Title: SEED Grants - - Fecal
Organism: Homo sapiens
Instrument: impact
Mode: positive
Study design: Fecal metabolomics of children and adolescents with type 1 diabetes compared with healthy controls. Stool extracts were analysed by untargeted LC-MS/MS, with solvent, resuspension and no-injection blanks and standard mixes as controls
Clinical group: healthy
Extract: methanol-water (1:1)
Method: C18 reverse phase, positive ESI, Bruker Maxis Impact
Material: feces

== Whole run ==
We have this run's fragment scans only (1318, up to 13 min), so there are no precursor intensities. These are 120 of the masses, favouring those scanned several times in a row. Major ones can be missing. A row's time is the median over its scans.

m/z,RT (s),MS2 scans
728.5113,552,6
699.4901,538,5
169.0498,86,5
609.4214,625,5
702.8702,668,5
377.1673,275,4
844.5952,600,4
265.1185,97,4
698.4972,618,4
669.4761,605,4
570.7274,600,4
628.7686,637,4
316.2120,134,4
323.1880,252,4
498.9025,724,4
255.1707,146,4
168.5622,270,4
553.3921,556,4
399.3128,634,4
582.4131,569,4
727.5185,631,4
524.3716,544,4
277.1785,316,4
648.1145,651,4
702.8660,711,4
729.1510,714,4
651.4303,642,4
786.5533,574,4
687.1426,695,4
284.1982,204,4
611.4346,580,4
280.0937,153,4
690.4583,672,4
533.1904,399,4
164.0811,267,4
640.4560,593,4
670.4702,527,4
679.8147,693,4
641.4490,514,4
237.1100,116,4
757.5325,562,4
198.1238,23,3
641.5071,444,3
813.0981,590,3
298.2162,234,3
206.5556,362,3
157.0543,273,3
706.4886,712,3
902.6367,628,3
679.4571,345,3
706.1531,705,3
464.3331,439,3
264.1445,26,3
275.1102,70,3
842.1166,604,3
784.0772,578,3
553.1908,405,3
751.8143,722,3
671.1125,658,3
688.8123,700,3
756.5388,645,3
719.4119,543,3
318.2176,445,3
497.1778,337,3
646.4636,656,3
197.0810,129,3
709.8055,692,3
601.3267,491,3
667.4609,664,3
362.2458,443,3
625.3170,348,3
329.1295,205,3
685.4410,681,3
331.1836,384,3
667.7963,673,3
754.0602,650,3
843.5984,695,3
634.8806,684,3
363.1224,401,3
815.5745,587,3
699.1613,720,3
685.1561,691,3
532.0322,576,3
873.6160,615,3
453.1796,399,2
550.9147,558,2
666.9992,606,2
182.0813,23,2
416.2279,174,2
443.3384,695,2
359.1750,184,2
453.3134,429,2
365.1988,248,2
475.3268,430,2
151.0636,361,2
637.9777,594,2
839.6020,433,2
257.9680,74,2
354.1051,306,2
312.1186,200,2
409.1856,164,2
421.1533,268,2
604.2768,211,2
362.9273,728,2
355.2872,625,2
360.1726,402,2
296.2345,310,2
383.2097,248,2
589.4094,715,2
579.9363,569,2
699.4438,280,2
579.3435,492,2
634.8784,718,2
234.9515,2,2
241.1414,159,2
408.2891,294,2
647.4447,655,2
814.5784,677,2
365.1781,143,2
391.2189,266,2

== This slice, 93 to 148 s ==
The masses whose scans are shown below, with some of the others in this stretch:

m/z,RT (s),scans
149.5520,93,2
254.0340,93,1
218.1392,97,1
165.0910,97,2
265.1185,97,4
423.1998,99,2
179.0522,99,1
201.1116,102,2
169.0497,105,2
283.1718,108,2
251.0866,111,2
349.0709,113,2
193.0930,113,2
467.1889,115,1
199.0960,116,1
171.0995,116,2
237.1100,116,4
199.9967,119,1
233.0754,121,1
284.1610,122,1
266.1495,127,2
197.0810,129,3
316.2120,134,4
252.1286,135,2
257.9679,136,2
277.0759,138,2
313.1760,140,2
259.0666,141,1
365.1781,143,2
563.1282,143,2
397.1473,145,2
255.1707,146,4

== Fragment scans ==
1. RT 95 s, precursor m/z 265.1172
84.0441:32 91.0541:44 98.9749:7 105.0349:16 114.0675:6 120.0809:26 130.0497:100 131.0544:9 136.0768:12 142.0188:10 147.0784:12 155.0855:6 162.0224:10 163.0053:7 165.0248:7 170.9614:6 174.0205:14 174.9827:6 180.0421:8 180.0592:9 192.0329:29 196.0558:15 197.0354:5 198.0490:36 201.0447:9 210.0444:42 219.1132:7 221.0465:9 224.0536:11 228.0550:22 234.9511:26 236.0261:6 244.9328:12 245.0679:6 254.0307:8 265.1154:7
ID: [M+H]+ of C13H16N2O4, probably Phenylacetylglutamine, NC(=O)CCC(NC(=O)Cc1ccccc1)C(=O)O. Confidence 0.73. Class: Carboxylic acids and derivatives.
Fragment ions: 84.0441 C4H6NO+ | 91.0541 C7H7+ benzyl/tropylium | 105.0349 C7H5O+ | 120.0809 C8H10N+ | 130.0497 C5H8NO3+ from *C(CCC(N)=O)C(=O)O | 136.0768 C8H10NO+ from *NC(=O)Cc1ccccc1 | 147.0784 C5H11N2O3+ from *NC(CCC(N)=O)C(=O)O | 155.0855 C12H11+ | 219.1132 C12H15N2O2+
Possible structures for C13H16N2O4 [M+H]+ (probability): Phenylacetylglutamine, NC(=O)CCC(NC(=O)Cc1ccccc1)C(=O)O (73%) | none of these (27%)

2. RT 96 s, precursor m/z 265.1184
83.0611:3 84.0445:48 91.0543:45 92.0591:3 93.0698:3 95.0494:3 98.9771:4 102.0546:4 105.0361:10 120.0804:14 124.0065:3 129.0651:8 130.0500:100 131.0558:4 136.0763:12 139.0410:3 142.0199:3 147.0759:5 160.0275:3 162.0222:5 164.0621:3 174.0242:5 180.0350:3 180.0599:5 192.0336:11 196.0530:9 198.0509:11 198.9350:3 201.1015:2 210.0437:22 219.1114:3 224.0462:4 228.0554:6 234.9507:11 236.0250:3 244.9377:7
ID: [M+H]+ of C13H16N2O4. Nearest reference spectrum Phenylacetylglutamine, NC(=O)CCC(NC(=O)Cc1ccccc1)C(=O)O; the fit is partial, so an isomer is as likely. (Organic acids and derivatives / Carboxylic acids and derivatives).
Fragment ions: 83.0611 C4H7N2+ | 84.0445 C4H6NO+ | 91.0543 C7H7+ | 102.0546 C4H8NO2+ | 129.0651 C5H9N2O2+ | 130.0500 C5H8NO3+ | 136.0763 C8H10NO+ | 147.0759 C5H11N2O3+

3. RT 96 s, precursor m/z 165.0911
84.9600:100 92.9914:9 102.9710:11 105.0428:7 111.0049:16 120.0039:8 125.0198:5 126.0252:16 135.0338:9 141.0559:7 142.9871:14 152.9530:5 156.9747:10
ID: Tentative composition C10H13O2+. A better scan would help confirm this. Some main peaks are unassigned, so the spectrum may be mixed.

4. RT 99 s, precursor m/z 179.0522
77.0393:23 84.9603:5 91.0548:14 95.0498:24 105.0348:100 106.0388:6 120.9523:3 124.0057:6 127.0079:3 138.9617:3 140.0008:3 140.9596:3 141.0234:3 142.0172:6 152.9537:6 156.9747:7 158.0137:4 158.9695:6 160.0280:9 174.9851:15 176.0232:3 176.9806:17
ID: Formula candidates: C10H11OS+ 0.40.

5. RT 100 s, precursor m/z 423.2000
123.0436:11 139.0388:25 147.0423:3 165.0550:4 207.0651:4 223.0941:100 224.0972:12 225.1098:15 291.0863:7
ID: Tentative composition C20H32NaO8+. Confidence 0.86. Class: Macrolides and analogues.
Fragment ions: 165.0550 C9H9O3+ | 223.0941 C10H16NaO4+ | 225.1098 C10H18NaO4+ | 291.0863 C13H16NaO6+

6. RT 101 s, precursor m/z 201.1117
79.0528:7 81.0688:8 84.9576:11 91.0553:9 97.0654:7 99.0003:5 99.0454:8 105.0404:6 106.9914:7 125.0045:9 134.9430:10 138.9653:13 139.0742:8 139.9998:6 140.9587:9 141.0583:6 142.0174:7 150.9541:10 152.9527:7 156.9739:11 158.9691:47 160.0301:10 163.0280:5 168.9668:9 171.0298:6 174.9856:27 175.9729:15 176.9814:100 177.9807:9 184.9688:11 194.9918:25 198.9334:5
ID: Tentative composition C10H17O4+. Another ion of the same compound would help confirm this. Some main peaks are unassigned, so the spectrum may be mixed.

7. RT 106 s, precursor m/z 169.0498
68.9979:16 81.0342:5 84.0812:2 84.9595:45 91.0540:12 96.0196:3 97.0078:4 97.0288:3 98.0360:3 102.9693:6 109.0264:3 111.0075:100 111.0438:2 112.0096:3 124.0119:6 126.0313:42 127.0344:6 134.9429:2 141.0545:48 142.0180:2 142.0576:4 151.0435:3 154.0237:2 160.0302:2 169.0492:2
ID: [M+H]+ of C8H8O4; best candidate, uncertain: 2,6-Dimethoxyquinone, COC1=CC(=O)C=C(OC)C1=O. Confidence 0.59. Class: Organooxygen compounds.
Fragment ions: 68.9979 C3HO2+ | 81.0342 C5H5O+ | 91.0540 C7H7+ | 111.0075 C5H3O3+ | 141.0545 C7H9O3+ | 169.0492 C8H9O4+ precursor
Possible structures for C8H8O4 [M+H]+ (probability): 2,6-Dimethoxyquinone, COC1=CC(=O)C=C(OC)C1=O (59%) | 2,5-Dimethoxy-1,4-benzoquinone, COC1=CC(=O)C(OC)=CC1=O (14%) | 4,5-dimethoxycyclohexa-3,5-diene-1,2-dione, COC1=CC(=O)C(=O)C=C1OC (5%) | 3,5-dimethoxycyclohexa-3,5-diene-1,2-dione, COC1=CC(=O)C(=O)C(OC)=C1 (4%) | none of these (18%)

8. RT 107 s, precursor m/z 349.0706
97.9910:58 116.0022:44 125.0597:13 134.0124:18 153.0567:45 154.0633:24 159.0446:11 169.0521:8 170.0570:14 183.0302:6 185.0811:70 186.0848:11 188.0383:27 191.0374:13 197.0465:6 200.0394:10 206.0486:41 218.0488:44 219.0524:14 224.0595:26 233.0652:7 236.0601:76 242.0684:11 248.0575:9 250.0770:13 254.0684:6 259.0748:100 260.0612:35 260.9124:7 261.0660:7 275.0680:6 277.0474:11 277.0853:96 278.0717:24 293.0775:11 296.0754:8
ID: Probably not a sample metabolite as such: calcium adduct ion, CaC14H17N2O6+. Confidence 0.61.

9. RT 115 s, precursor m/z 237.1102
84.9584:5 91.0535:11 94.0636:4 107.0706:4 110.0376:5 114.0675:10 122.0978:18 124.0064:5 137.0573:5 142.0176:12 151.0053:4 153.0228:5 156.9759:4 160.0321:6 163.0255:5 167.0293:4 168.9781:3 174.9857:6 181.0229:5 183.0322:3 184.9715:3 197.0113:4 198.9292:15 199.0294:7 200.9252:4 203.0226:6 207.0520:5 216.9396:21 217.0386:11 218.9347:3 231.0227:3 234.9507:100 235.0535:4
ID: Neutral losses: C6H10O4 to 91.0535.

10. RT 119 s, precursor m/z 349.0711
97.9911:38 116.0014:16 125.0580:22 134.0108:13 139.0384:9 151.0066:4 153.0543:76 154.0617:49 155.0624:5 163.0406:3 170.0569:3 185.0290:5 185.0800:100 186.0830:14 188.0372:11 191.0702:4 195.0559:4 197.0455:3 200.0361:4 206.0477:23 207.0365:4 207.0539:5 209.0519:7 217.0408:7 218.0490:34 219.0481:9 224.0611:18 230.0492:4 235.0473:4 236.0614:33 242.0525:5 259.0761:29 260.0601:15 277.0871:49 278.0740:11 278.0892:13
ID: Formula candidates: C12H17N2O8S+ 0.16.

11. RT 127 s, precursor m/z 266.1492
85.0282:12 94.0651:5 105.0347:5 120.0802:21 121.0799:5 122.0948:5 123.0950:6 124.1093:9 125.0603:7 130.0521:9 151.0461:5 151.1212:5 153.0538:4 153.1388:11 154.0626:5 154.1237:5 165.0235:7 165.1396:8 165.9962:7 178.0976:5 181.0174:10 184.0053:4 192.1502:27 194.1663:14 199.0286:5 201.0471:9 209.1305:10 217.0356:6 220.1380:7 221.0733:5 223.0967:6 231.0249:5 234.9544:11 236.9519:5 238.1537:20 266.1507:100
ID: Formula candidates: C13H20N3O3+ 0.09. Neutral losses: CO to 238.1537, C2H2O3 to 192.1502. Small ions: 165.1396 C10H17N2+.

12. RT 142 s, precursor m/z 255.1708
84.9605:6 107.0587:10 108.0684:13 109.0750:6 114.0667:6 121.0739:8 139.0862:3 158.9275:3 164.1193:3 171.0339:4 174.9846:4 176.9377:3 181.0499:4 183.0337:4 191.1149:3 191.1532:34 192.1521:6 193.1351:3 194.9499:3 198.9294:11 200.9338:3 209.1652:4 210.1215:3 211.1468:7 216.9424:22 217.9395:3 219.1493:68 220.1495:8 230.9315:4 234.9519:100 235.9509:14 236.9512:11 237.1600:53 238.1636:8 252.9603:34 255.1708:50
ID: Likely formula C13H22N2O3 ([M+H]+, ion C13H23N2O3+).

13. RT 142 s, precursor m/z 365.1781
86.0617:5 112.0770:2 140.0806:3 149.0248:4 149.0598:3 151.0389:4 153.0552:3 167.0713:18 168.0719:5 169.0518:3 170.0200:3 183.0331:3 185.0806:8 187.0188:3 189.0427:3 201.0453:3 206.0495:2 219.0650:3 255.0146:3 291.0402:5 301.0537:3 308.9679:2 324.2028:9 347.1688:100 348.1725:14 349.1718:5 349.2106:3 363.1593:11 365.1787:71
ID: Neutral losses: H2O to 347.1688. Small ions: 86.0617 C4H8NO+.

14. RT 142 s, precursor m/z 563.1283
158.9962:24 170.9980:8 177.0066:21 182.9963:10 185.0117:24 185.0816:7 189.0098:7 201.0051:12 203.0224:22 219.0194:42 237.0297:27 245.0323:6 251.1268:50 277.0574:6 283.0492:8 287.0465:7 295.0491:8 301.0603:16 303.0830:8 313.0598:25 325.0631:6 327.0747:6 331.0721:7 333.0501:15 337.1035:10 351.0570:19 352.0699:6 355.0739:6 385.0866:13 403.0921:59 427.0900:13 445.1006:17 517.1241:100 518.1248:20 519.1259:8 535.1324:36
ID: Neutral losses: CO to 535.1324, CH2O2 to 517.1241.

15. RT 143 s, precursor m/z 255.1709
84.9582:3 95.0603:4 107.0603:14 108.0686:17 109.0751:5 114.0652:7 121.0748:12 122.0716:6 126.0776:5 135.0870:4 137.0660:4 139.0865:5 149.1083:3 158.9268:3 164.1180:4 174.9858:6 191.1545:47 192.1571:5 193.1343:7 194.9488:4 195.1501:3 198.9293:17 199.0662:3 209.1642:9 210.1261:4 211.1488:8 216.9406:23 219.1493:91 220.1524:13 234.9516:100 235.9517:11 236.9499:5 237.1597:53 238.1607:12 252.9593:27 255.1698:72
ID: Likely formula C13H22N2O3 ([M+H]+, ion C13H23N2O3+). Confidence 0.96. Class: Hydroxy acids and derivatives.
Fragment ions: 107.0603 C6H7N2+ | 109.0751 C6H9N2+ | 121.0748 C7H9N2+ | 139.0865 C7H11N2O+ | 191.1545 C12H19N2+ | 193.1343 C11H17N2O+ | 209.1642 C12H21N2O+ | 219.1493 C13H19N2O+ | 237.1597 C13H21N2O2+ | 255.1698 C13H23N2O3+ precursor

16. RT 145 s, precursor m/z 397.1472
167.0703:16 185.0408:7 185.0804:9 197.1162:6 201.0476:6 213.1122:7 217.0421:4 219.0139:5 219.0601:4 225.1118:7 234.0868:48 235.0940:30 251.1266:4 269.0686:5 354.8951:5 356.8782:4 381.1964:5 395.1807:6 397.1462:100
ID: Likely formula C17H26O9 ([M+Na]+, ion C17H26NaO9+). Confidence 0.82.
Fragment ions: 167.0703 C9H11O3+ | 235.0940 C11H16NaO4+ | 269.0686 C12H13O7+ | 397.1462 C17H26NaO9+ precursor

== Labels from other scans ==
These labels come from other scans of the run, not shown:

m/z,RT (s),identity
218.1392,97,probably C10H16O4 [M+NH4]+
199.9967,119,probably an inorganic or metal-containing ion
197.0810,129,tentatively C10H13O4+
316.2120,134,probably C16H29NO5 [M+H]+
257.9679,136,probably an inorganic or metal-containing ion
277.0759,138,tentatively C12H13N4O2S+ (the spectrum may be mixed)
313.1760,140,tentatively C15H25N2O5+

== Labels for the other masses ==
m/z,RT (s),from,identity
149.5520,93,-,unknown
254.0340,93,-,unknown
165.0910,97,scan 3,tentatively C10H13O2+ (the spectrum may be mixed)
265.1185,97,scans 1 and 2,"likely Phenylacetylglutamine, C13H16N2O4 [M+H]+"
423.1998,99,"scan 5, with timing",probably [2M+Na]+ of the molecule that gives 218.1392 (C10H16O4)
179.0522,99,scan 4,unknown
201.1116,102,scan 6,tentatively C10H17O4+ (the spectrum may be mixed)
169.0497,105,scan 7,"tentatively 2,6-Dimethoxyquinone, C8H8O4 [M+H]+"
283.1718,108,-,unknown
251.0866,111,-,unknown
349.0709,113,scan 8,probably a calcium adduct ion
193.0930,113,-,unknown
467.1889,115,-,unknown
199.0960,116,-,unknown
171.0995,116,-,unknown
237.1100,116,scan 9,unknown
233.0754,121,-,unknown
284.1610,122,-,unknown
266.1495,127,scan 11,unknown
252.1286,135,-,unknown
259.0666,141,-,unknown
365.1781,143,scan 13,unknown
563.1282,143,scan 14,unknown
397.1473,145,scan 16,probably C17H26O9 [M+Na]+
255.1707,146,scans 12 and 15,probably C13H22N2O3 [M+H]+

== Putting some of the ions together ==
- At 97 s, 2 masses probably come from one molecule, C10H16O4: 218.1392 [M+NH4]+ and 423.1998 [2M+Na]+.